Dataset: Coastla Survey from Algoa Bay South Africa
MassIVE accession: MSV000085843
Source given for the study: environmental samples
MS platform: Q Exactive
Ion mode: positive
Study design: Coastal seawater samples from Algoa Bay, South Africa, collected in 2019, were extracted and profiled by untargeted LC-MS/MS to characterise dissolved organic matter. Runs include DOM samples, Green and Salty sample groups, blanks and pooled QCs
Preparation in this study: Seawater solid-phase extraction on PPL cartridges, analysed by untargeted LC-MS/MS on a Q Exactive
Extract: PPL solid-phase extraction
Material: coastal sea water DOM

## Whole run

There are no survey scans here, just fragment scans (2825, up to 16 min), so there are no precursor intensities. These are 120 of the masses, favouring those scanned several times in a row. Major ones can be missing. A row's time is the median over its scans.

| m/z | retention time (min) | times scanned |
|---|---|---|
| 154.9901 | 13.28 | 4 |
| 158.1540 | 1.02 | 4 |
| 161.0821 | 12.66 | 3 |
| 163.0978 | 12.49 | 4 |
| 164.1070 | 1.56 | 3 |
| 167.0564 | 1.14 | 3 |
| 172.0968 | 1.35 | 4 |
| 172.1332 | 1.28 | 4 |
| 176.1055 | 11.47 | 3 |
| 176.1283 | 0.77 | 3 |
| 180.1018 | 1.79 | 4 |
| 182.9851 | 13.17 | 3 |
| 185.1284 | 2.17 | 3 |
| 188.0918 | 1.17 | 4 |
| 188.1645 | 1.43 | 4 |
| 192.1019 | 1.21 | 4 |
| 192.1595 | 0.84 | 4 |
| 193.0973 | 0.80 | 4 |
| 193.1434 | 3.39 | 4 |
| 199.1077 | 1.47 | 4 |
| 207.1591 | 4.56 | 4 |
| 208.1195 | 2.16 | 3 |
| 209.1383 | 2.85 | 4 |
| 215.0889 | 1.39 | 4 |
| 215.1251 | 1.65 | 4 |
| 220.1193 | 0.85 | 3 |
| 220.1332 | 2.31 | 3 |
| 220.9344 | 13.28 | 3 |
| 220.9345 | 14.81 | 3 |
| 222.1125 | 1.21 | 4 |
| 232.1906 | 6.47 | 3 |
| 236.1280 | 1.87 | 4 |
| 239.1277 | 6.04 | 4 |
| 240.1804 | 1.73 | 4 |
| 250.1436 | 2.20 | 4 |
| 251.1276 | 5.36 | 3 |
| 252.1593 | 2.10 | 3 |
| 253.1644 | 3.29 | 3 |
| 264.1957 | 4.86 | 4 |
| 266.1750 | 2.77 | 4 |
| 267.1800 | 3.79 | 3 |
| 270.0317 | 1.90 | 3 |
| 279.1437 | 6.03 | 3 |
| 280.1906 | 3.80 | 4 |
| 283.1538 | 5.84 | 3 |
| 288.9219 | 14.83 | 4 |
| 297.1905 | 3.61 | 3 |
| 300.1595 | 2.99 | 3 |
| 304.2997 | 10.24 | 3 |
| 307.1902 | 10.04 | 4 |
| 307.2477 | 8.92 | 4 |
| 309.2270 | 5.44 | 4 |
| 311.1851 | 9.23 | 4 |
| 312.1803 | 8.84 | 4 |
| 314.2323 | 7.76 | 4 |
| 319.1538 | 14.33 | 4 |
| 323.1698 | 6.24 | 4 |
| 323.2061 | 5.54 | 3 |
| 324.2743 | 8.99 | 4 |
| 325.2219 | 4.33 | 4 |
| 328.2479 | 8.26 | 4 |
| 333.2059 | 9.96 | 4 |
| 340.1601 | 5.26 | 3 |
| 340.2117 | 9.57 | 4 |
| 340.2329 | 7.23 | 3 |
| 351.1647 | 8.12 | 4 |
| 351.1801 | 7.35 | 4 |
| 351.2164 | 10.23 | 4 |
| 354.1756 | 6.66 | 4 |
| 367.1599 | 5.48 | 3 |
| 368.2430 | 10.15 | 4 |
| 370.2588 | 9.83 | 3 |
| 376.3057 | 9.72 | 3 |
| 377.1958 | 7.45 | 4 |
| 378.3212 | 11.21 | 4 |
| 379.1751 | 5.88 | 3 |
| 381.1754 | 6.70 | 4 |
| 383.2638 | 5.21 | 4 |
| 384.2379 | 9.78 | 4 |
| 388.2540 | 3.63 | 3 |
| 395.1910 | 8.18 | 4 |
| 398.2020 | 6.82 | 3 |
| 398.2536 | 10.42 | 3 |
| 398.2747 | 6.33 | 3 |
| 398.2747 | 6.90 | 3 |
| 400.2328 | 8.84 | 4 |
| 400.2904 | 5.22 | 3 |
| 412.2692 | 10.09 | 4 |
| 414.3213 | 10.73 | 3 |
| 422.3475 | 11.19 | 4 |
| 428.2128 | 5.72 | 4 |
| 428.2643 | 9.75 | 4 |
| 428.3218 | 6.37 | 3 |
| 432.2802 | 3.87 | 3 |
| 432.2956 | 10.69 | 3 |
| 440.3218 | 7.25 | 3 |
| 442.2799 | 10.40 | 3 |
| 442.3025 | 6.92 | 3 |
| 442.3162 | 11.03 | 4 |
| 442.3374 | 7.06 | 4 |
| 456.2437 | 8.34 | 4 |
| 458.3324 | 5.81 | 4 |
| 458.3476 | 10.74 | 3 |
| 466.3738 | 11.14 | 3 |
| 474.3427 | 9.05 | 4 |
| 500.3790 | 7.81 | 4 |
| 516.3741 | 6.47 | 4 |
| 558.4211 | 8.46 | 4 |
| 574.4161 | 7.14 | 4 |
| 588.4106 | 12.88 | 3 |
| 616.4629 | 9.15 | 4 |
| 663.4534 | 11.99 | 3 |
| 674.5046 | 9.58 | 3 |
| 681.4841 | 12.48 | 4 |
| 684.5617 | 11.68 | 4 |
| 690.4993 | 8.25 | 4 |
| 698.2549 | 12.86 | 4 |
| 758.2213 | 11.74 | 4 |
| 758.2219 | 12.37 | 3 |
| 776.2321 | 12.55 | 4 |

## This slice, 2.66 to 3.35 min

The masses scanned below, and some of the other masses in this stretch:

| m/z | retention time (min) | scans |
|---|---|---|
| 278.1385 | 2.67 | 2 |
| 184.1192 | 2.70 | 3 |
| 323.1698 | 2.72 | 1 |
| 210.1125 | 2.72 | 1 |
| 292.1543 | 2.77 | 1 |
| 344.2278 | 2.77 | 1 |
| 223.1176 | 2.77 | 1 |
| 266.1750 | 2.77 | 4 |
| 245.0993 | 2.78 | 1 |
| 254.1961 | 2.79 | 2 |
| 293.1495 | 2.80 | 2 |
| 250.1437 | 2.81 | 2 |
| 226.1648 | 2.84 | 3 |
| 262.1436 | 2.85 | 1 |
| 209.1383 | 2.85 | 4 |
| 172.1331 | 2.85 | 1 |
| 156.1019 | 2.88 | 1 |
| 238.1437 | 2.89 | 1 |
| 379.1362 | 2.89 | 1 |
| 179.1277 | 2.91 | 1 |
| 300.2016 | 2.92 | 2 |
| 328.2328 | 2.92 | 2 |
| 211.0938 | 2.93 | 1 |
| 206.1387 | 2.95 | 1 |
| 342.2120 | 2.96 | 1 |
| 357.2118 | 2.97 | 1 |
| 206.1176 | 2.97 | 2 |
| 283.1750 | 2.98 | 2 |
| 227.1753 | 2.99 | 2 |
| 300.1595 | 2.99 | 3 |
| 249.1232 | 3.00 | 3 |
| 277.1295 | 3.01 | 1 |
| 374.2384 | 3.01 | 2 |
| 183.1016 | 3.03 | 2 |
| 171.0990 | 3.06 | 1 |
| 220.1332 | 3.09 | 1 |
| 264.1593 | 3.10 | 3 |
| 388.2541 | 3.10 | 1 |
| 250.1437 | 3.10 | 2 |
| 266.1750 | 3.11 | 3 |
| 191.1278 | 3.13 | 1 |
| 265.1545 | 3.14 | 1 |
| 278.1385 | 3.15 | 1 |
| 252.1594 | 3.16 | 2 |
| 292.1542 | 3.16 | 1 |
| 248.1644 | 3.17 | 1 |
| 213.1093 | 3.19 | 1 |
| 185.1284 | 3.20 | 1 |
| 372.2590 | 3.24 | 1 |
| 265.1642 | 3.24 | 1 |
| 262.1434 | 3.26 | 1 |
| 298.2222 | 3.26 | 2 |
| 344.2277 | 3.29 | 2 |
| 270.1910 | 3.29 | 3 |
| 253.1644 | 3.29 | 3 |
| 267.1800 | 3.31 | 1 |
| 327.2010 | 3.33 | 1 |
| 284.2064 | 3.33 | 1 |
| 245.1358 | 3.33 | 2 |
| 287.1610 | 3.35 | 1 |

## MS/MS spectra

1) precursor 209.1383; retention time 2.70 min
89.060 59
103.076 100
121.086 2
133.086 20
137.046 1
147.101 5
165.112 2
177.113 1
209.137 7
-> Ion formula C9H21O5+; adduct and structure open. Class: Organooxygen compounds.
Fragment ions: 89.060: C4H9O2+; 103.076: C5H11O2+; 147.101: C7H15O3+ (loss of C2H6O2); 209.137: C9H21O5+ (precursor)

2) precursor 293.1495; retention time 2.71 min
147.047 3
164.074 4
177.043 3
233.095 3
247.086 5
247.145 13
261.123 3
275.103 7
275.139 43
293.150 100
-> Likely formula C15H20N2O4 ([M+H]+, ion C15H21N2O4+).
Fragment ions: 247.145: C14H19N2O2+ (loss of CH2O2); 261.123: C14H17N2O3+ (loss of CH4O); 275.139: C15H19N2O3+ (loss of H2O); 293.150: C15H21N2O4+ (precursor)

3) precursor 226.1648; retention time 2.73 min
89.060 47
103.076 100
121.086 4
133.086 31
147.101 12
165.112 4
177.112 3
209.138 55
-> [M+NH4]+ of C9H20O5, probably COCCOCCOCCOCCO. Class: Organooxygen compounds.
Fragment ions: 89.060: C4H9O2+; 103.076: C5H11O2+ (piece *CCOCCOC); 147.101: C7H15O3+ (piece *CCOCCOCCOC); 165.112: C7H17O4+ (loss of C2H7NO); 209.138: C9H21O5+ (loss of NH3)
Chance of each structure for C9H20O5 [M+NH4]+: COCCOCCOCCOCCO: 0.81; something else: 0.19

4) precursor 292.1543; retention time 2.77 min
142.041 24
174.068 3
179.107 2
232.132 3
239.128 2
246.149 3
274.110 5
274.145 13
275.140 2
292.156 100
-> Ion formula C16H22NO4+; adduct and structure open.
Fragment ions: 142.041: C10H6O+•; 174.068: C11H10O2+•; 179.107: C11H15O2+; 239.128: C13H19O4+ (loss of C3H3N); 246.149: C15H20NO2+ (loss of CH2O2); 292.156: C16H22NO4+ (precursor)
Chance of each structure for C16H21NO4 [M+H]+: O=C1CC2CC3C(=O)C4(O)N5CCCC13C4(C2)C(O)CC5: 0.08; CC1(O)CC(=O)C23CCC4N5CCC(O5)C42C(=O)CC3C1: 0.05; something else: 0.87

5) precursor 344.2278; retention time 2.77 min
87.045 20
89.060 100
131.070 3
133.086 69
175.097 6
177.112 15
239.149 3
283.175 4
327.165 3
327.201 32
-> Best structure, with high confidence: heptaethylene glycol, OCCOCCOCCOCCOCCOCCOCCO (C14H30O8, [M+NH4]+). Class: Organooxygen compounds.
Fragment ions: 87.045: C4H7O2+; 89.060: C4H9O2+ (piece *CCOCCO); 175.097: C8H15O4+; 177.112: C8H17O4+ (piece *CCOCCOCCOCCO); 327.201: C14H31O8+ (loss of NH3)
Chance of each structure for C14H30O8 [M+NH4]+: heptaethylene glycol, OCCOCCOCCOCCOCCOCCOCCO: 0.95; something else: 0.05

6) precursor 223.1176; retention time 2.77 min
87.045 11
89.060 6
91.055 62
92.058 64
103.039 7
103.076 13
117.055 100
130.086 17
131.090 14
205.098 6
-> Likely formula C9H18O6 ([M+H]+, ion C9H19O6+).
Fragment ions: 87.045: C4H7O2+; 89.060: C4H9O2+; 91.055: C7H7+; 103.039: C4H7O3+; 103.076: C5H11O2+; 117.055: C5H9O3+

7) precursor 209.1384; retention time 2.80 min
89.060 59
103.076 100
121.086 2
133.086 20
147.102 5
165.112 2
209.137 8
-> Appears at about the same time as scan 3, and the two masses fit one molecule, C9H20O5, as [M+NH4]+ there and [M+H]+ here. [M+H]+ of C9H20O5, probably COCCOCCOCCOCCO. Class: Organooxygen compounds.
Fragment ions: 89.060: C4H9O2+; 103.076: C5H11O2+ (piece *CCOCCOC); 147.102: C7H15O3+ (piece *CCOCCOCCOC); 209.137: C9H21O5+ (precursor)
Chance of each structure for C9H20O5 [M+H]+: COCCOCCOCCOCCO: 0.82; something else: 0.18

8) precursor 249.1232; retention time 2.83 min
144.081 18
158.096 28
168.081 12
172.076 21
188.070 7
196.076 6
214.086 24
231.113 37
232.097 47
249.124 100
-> Ion formula C13H17N2O3+; adduct and structure open.
Fragment ions: 144.081: C10H10N+; 158.096: C11H12N+ (loss of C2H5NO3); 168.081: C12H10N+; 172.076: C11H10NO+ (loss of C2H7NO2); 188.070: C11H10NO2+ (loss of C2H7NO); 196.076: C13H10NO+ (loss of 2 H2O + NH3); 214.086: C13H12NO2+ (loss of H2O + NH3); 231.113: C13H15N2O2+ (loss of H2O); 232.097: C13H14NO3+ (loss of NH3); 249.124: C13H17N2O3+ (precursor)

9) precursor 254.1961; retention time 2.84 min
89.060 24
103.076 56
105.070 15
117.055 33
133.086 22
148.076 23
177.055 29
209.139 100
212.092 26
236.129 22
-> Likely formula C11H24O5 ([M+NH4]+, ion C11H28NO5+). This scan alone may not settle the call.
Fragment ions: 89.060: C4H9O2+; 103.076: C5H11O2+; 105.070: C8H9+; 117.055: C5H9O3+; 209.139: C9H21O5+ (loss of C2H7N)

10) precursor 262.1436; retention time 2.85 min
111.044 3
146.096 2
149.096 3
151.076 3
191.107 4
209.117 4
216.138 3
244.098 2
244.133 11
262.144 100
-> Ion formula C15H20NO3+; adduct and structure open.
Fragment ions: 111.044: C6H7O2+; 146.096: C10H12N+; 149.096: C10H13O+; 151.076: C9H11O2+; 191.107: C12H15O2+ (loss of C3H5NO); 209.117: C12H17O3+ (loss of C3H3N); 216.138: C14H18NO+ (loss of CH2O2); 244.133: C15H18NO2+ (loss of H2O); 262.144: C15H20NO3+ (precursor)

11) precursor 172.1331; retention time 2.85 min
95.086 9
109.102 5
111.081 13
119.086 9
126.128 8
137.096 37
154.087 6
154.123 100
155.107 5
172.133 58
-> [M+H]+ of C9H17NO2. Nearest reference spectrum gabapentin, NCC1(CC(=O)O)CCCCC1; the fit is partial, so an isomer is as likely. (Organic acids and derivatives / Carboxylic acids and derivatives).
Fragment ions: 95.086: C7H11+ (loss of C2H7NO2); 109.102: C8H13+ (loss of CH5NO2); 119.086: C9H11+ (loss of 2 H2O + NH3); 126.128: C8H16N+ (loss of CH2O2); 137.096: C9H13O+ (loss of H2O + NH3); 154.123: C9H16NO+ (loss of H2O); 155.107: C9H15O2+ (loss of NH3); 172.133: C9H18NO2+ (precursor)

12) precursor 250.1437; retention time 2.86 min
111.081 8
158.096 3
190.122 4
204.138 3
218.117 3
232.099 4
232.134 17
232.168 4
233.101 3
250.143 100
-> Ion formula C14H20NO3+; adduct and structure open.
Fragment ions: 111.081: C7H11O+; 158.096: C11H12N+ (loss of C3H8O3); 190.122: C12H16NO+ (loss of C2H4O2); 204.138: C13H18NO+ (loss of CH2O2); 218.117: C13H16NO2+ (loss of CH4O); 232.134: C14H18NO2+ (loss of H2O); 250.143: C14H20NO3+ (precursor)

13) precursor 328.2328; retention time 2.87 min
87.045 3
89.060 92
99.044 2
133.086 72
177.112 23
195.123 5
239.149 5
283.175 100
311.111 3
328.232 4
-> [M+NH4]+ of C14H30O7; best candidate, uncertain: CCOCCOCCOCCOCCOCCOCCO. Class: Organooxygen compounds.
Fragment ions: 89.060: C4H9O2+; 177.112: C8H17O4+; 195.123: C8H19O5+; 239.149: C10H23O6+ (loss of C4H11NO); 283.175: C12H27O7+ (loss of C2H7N); 328.232: C14H34NO7+ (precursor)
Chance of each structure for C14H30O7 [M+NH4]+: CCOCCOCCOCCOCCOCCOCCO: 0.63; something else: 0.37

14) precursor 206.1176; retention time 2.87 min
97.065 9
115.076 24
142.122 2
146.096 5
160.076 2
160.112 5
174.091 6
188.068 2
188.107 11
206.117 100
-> Ion formula C12H16NO2+; adduct and structure open.
Fragment ions: 97.065: C6H9O+; 115.076: C6H11O2+ (loss of C6H5N); 146.096: C10H12N+ (loss of C2H4O2); 160.076: C10H10NO+ (loss of C2H6O); 160.112: C11H14N+ (loss of CH2O2); 174.091: C11H12NO+ (loss of CH4O); 188.107: C12H14NO+ (loss of H2O); 206.117: C12H16NO2+ (precursor)

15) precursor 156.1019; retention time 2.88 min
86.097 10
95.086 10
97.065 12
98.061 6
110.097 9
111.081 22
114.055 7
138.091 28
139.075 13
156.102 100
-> Ion formula C8H14NO2+; adduct and structure open.
Fragment ions: 86.097: C5H12N+ (loss of C3H2O2); 95.086: C7H11+ (loss of CH3NO2); 97.065: C6H9O+ (loss of C2H5NO); 98.061: C5H8NO+ (loss of C3H6O); 110.097: C7H12N+ (loss of CH2O2); 111.081: C7H11O+ (loss of CH3NO); 114.055: C5H8NO2+ (loss of C3H6); 138.091: C8H12NO+ (loss of H2O); 139.075: C8H11O2+ (loss of NH3); 156.102: C8H14NO2+ (precursor)

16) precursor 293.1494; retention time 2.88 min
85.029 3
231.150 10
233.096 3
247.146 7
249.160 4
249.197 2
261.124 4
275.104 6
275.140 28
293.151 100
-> Ion formula C15H21N2O4+; adduct and structure open.
Fragment ions: 85.029: C4H5O2+; 231.150: C14H19N2O+ (loss of CH2O3); 249.160: C14H21N2O2+ (loss of CO2); 261.124: C14H17N2O3+ (loss of CH4O); 275.140: C15H19N2O3+ (loss of H2O); 293.151: C15H21N2O4+ (precursor)

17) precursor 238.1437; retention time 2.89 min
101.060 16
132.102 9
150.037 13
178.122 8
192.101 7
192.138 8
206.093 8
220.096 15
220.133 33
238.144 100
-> Likely formula C13H19NO3 ([M+H]+, ion C13H20NO3+).
Fragment ions: 101.060: C5H9O2+; 132.102: C6H14NO2+; 178.122: C11H16NO+ (loss of C2H4O2); 192.138: C12H18NO+ (loss of CH2O2); 206.093: C12H14O3+•; 220.133: C13H18NO2+ (loss of H2O); 238.144: C13H20NO3+ (precursor)

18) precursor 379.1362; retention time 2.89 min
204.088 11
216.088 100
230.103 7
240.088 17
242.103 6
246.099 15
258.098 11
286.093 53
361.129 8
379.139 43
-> Likely formula C15H18N6O6 ([M+H]+, ion C15H19N6O6+).
Fragment ions: 204.088: C9H10N5O+; 216.088: C10H10N5O+; 240.088: C12H10N5O+; 246.099: C11H12N5O2+; 258.098: C12H12N5O2+; 286.093: C13H12N5O3+ (loss of C2H7NO3); 379.139: C15H19N6O6+ (precursor)
Chance of each structure for C15H18N6O6 [M+H]+: COC(=O)NC(C(=O)O)C(O)Cc1c(C)nc2n(C)c3nc[nH]c3c(=O)n12 (in silico): 0.22; something else: 0.78

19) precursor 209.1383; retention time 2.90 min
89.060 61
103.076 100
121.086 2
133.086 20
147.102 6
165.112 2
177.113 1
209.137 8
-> Comes out with scan 3, and together they fit one molecule, C9H20O5, as [M+NH4]+ there and [M+H]+ here. [M+H]+ of C9H20O5, probably COCCOCCOCCOCCO. Class: Organooxygen compounds.
Fragment ions: 89.060: C4H9O2+; 103.076: C5H11O2+ (piece *CCOCCOC); 147.102: C7H15O3+ (piece *CCOCCOCCOC); 209.137: C9H21O5+ (precursor)
Chance of each structure for C9H20O5 [M+H]+: COCCOCCOCCOCCO: 0.82; something else: 0.18

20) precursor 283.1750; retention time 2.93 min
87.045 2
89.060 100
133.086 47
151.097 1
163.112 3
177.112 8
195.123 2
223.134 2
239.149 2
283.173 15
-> Level 2: Hexaethylene glycol | C12H26O7 | [M+H]+ | O(CCO)CCOCCOCCOCCOCCO. (Organic oxygen compounds / Organooxygen compounds).
Fragment ions: 87.045: C4H7O2+; 89.060: C4H9O2+ (piece *CCOCCO); 151.097: C6H15O4+ (piece *OCCOCCOCCO); 177.112: C8H17O4+ (piece *CCOCCOCCOCCO); 195.123: C8H19O5+ (piece *OCCOCCOCCOCCO); 239.149: C10H23O6+ (loss of C2H4O); 283.173: C12H27O7+ (precursor)

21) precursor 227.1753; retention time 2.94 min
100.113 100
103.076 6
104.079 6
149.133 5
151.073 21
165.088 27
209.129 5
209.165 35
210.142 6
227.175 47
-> Ion formula C12H23N2O2+; adduct and structure open.
Fragment ions: 100.113: C6H14N+; 103.076: C5H11O2+; 149.133: C11H17+ (loss of CH6N2O2); 209.165: C12H21N2O+ (loss of H2O); 227.175: C12H23N2O2+ (precursor)

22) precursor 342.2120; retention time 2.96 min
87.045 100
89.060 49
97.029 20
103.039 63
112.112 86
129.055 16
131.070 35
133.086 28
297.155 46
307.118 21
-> Ion formula C14H32NO8+; adduct and structure open.
Fragment ions: 87.045: C4H7O2+; 89.060: C4H9O2+; 97.029: C5H5O2+; 103.039: C4H7O3+; 129.055: C6H9O3+; 131.070: C6H11O3+; 297.155: C12H25O8+ (loss of C2H7N)

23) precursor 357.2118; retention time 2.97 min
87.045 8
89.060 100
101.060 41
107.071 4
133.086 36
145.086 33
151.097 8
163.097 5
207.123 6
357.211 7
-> Likely formula C15H32O9 ([M+H]+, ion C15H33O9+). Class: Glycerolipids.
Fragment ions: 87.045: C4H7O2+; 89.060: C4H9O2+; 101.060: C5H9O2+; 145.086: C7H13O3+; 151.097: C6H15O4+; 163.097: C7H15O4+; 207.123: C9H19O5+; 357.211: C15H33O9+ (precursor)
Chance of each structure for C15H32O9 [M+H]+: 1,3-bis[2-[2-(2-hydroxyethoxy)ethoxy]ethoxy]propan-2-ol, OCCOCCOCCOCC(O)COCCOCCOCCO: 0.10; OCCOCCOCCOCCOCC(O)COCCOCCO (in silico): 0.07; something else: 0.83

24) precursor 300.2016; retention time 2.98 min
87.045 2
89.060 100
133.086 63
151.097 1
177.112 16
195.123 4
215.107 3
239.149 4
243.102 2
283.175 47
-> Comes out with scan 20, and the two masses fit one molecule, C12H26O7, as [M+H]+ there and [M+NH4]+ here. Best structure, with high confidence: Hexaethylene glycol, OCCOCCOCCOCCOCCOCCO (C12H26O7, [M+NH4]+). Class: Organooxygen compounds.
Fragment ions: 89.060: C4H9O2+ (piece *CCOCCO); 283.175: C12H27O7+ (loss of NH3)
Chance of each structure for C12H26O7 [M+NH4]+: Hexaethylene glycol, OCCOCCOCCOCCOCCOCCO: 0.95; something else: 0.05

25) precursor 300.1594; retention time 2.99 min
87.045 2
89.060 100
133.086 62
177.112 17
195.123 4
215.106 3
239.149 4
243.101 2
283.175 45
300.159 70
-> Ion formula C18H22NO3+; adduct and structure open.

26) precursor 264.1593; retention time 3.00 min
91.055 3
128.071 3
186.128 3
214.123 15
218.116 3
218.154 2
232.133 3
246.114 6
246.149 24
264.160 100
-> Likely formula C15H21NO3 ([M+H]+, ion C15H22NO3+).
Fragment ions: 91.055: C7H7+; 128.071: C6H10NO2+; 186.128: C13H16N+ (loss of C2H6O3); 214.123: C14H16NO+; 218.154: C14H20NO+ (loss of CH2O2); 232.133: C14H18NO2+ (loss of CH4O); 246.149: C15H20NO2+ (loss of H2O); 264.160: C15H22NO3+ (precursor)

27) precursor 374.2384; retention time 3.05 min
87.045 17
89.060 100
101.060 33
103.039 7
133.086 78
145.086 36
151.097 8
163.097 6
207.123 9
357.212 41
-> Comes out with scan 23, and together they fit one molecule, C15H32O9, as [M+H]+ there and [M+NH4]+ here. That would make the ion C15H36NO9+.
Fragment ions: 87.045: C4H7O2+; 89.060: C4H9O2+; 101.060: C5H9O2+; 103.039: C4H7O3+; 145.086: C7H13O3+; 151.097: C6H15O4+; 163.097: C7H15O4+; 357.212: C15H33O9+ (loss of NH3)

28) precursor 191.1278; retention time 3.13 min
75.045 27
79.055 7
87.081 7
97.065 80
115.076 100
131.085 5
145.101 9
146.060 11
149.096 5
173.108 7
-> Ion formula C9H19O4+; adduct and structure open.
Fragment ions: 75.045: C3H7O2+; 79.055: C6H7+; 87.081: C5H11O+; 97.065: C6H9O+; 115.076: C6H11O2+ (loss of C3H8O2)

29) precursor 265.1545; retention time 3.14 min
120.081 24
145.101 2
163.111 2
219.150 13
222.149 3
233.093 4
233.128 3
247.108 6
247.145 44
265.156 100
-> Likely formula C14H20N2O3 ([M+H]+, ion C14H21N2O3+). Class: Carboxylic acids and derivatives.
Fragment ions: 120.081: C8H10N+; 145.101: C11H13+; 163.111: C11H15O+; 219.150: C13H19N2O+ (loss of CH2O2); 222.149: C13H20NO2+ (loss of HNCO); 233.128: C13H17N2O2+ (loss of CH4O); 247.145: C14H19N2O2+ (loss of H2O); 265.156: C14H21N2O3+ (precursor)

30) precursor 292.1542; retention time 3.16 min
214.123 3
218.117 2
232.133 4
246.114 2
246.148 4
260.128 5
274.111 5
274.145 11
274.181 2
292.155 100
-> Ion formula C16H22NO4+; adduct and structure open.
Fragment ions: 214.123: C14H16NO+ (loss of C2H6O3); 218.117: C13H16NO2+ (loss of C3H6O2); 232.133: C14H18NO2+ (loss of C2H4O2); 246.148: C15H20NO2+ (loss of CH2O2); 260.128: C15H18NO3+ (loss of CH4O); 274.145: C16H20NO3+ (loss of H2O); 292.155: C16H22NO4+ (precursor)

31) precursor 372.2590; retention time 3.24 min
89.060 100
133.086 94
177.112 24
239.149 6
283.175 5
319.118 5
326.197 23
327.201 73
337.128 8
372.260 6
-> Likely formula C16H34O8 ([M+NH4]+, ion C16H38NO8+). Class: Organooxygen compounds.
Fragment ions: 89.060: C4H9O2+; 177.112: C8H17O4+; 239.149: C10H23O6+; 283.175: C12H27O7+ (loss of C4H11NO); 327.201: C14H31O8+ (loss of C2H7N); 372.260: C16H38NO8+ (precursor)
Chance of each structure for C16H34O8 [M+NH4]+: CCOCCOCCOCCOCCOCCOCCOCCO: 0.20; something else: 0.80

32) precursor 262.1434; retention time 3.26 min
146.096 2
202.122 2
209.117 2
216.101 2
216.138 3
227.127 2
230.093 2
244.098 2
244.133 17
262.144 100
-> Ion formula C15H20NO3+; adduct and structure open.
Fragment ions: 146.096: C10H12N+; 202.122: C13H16NO+ (loss of C2H4O2); 209.117: C12H17O3+ (loss of C3H3N); 216.138: C14H18NO+ (loss of CH2O2); 230.093: C14H14O3+•; 244.133: C15H18NO2+ (loss of H2O); 262.144: C15H20NO3+ (precursor)

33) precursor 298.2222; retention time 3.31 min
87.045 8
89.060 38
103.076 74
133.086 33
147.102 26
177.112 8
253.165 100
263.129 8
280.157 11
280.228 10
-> Likely formula C13H28O6 ([M+NH4]+, ion C13H32NO6+).
Fragment ions: 87.045: C4H7O2+; 89.060: C4H9O2+; 103.076: C5H11O2+; 147.102: C7H15O3+; 253.165: C11H25O6+ (loss of C2H7N)

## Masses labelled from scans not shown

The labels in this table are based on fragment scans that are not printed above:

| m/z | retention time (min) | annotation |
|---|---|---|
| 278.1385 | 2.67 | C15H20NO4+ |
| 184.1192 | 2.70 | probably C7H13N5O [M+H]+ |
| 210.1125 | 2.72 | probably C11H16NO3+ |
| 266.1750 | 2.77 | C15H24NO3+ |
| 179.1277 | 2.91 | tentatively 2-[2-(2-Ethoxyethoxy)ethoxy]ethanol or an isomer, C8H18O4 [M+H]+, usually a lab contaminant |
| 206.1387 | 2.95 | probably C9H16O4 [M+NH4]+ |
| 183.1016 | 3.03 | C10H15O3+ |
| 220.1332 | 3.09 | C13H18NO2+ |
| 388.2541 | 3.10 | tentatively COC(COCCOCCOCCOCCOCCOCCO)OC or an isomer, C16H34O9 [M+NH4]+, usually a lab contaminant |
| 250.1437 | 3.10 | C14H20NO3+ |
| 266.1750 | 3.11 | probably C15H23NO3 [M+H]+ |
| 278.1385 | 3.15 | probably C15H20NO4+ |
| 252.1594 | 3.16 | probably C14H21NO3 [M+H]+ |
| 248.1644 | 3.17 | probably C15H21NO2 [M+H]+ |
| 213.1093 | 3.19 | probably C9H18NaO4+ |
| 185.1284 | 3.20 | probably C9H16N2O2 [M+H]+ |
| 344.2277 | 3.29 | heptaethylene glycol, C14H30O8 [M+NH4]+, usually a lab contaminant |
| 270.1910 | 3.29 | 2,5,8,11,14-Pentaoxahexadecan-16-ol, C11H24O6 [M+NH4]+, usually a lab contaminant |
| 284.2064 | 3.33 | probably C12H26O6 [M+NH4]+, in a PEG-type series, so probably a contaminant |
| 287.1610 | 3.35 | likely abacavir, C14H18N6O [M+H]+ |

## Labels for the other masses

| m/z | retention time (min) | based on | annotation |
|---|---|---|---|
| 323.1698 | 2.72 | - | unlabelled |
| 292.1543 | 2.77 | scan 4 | C16H22NO4+ |
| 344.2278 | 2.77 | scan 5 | heptaethylene glycol, C14H30O8 [M+NH4]+, usually a lab contaminant |
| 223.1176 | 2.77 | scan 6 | probably C9H18O6 [M+H]+ |
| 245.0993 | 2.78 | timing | probably [M+Na]+ of the molecule that gives 223.1176 (C9H18O6) |
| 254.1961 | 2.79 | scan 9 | probably C11H24O5 [M+NH4]+ |
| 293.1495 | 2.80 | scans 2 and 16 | probably C15H20N2O4 [M+H]+ |
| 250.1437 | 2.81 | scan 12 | C14H20NO3+ |
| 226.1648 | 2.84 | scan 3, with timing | probably [M+NH4]+ of the molecule that gives 209.1383 (likely COCCOCCOCCOCCO), usually a lab contaminant |
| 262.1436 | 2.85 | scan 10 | C15H20NO3+ |
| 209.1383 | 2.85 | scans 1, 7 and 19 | likely COCCOCCOCCOCCO, C9H20O5 [M+H]+, usually a lab contaminant |
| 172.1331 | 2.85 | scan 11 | tentatively gabapentin or an isomer, C9H17NO2 [M+H]+ |
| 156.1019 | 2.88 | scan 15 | C8H14NO2+ |
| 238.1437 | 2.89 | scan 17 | probably C13H19NO3 [M+H]+ |
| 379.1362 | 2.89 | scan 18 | probably C15H18N6O6 [M+H]+ |
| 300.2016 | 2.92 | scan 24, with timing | probably [M+NH4]+ of the molecule that gives 283.1750 (putatively Hexaethylene glycol), usually a lab contaminant |
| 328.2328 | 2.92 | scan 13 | tentatively CCOCCOCCOCCOCCOCCOCCO, C14H30O7 [M+NH4]+, usually a lab contaminant |
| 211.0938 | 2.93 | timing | probably [M+Na]+ of the molecule that gives 206.1387 (C9H16O4) |
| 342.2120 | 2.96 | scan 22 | C14H32NO8+ |
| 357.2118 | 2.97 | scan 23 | probably C15H32O9 [M+H]+ |
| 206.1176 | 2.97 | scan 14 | C12H16NO2+ |
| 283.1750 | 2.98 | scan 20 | putatively Hexaethylene glycol, C12H26O7 [M+H]+, usually a lab contaminant |
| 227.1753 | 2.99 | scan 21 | C12H23N2O2+ |
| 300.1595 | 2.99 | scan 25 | C18H22NO3+ |
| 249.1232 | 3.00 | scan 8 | C13H17N2O3+ |
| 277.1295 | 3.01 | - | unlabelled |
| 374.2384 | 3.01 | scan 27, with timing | probably [M+NH4]+ of the molecule that gives 357.2118 (C15H32O9) |
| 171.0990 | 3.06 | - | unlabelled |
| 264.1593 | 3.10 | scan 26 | probably C15H21NO3 [M+H]+ |
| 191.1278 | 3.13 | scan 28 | C9H19O4+ |
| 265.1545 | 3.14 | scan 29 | probably C14H20N2O3 [M+H]+ |
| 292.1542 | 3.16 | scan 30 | C16H22NO4+ |
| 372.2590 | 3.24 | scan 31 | probably C16H34O8 [M+NH4]+, in a PEG-type series, so probably a contaminant |
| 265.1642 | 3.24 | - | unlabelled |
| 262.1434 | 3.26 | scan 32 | C15H20NO3+ |
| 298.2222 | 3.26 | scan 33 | probably C13H28O6 [M+NH4]+ |
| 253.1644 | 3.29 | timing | probably [M+H]+ of the molecule that gives 270.1910 (2,5,8,11,14-Pentaoxahexadecan-16-ol), usually a lab contaminant |
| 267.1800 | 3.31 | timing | probably [M+H]+ of the molecule that gives 284.2064 (C12H26O6), in a PEG-type series, so probably a contaminant |
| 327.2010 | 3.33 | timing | probably [M+H]+ of the molecule that gives 344.2277 (heptaethylene glycol), usually a lab contaminant |
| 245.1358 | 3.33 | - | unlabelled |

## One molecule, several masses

- At 2.77 min, 2 masses probably come from one molecule, C9H18O6: 223.1176 [M+H]+ and 245.0993 [M+Na]+.
- At 2.85 min, 2 masses probably come from one molecule, likely COCCOCCOCCOCCO (C9H20O5), usually a lab contaminant: 209.1383 [M+H]+ and 226.1648 [M+NH4]+.
- At 2.95 min, 2 masses probably come from one molecule, C9H16O4: 206.1387 [M+NH4]+ and 211.0938 [M+Na]+.
- At 2.97 min, 2 masses probably come from one molecule, C15H32O9: 357.2118 [M+H]+ and 374.2384 [M+NH4]+.
- At 2.98 min, 2 masses probably come from one molecule, putatively Hexaethylene glycol (C12H26O7), usually a lab contaminant: 283.1750 [M+H]+ and 300.2016 [M+NH4]+.
- At 3.29 min, 2 masses probably come from one molecule, heptaethylene glycol (C14H30O8), usually a lab contaminant: 344.2277 [M+NH4]+ and 327.2010 [M+H]+.
- At 3.29 min, 2 masses probably come from one molecule, 2,5,8,11,14-Pentaoxahexadecan-16-ol (C11H24O6), usually a lab contaminant: 270.1910 [M+NH4]+ and 253.1644 [M+H]+.
- At 3.33 min, 2 masses probably come from one molecule, C12H26O6, in a PEG-type series, so probably a contaminant: 284.2064 [M+NH4]+ and 267.1800 [M+H]+.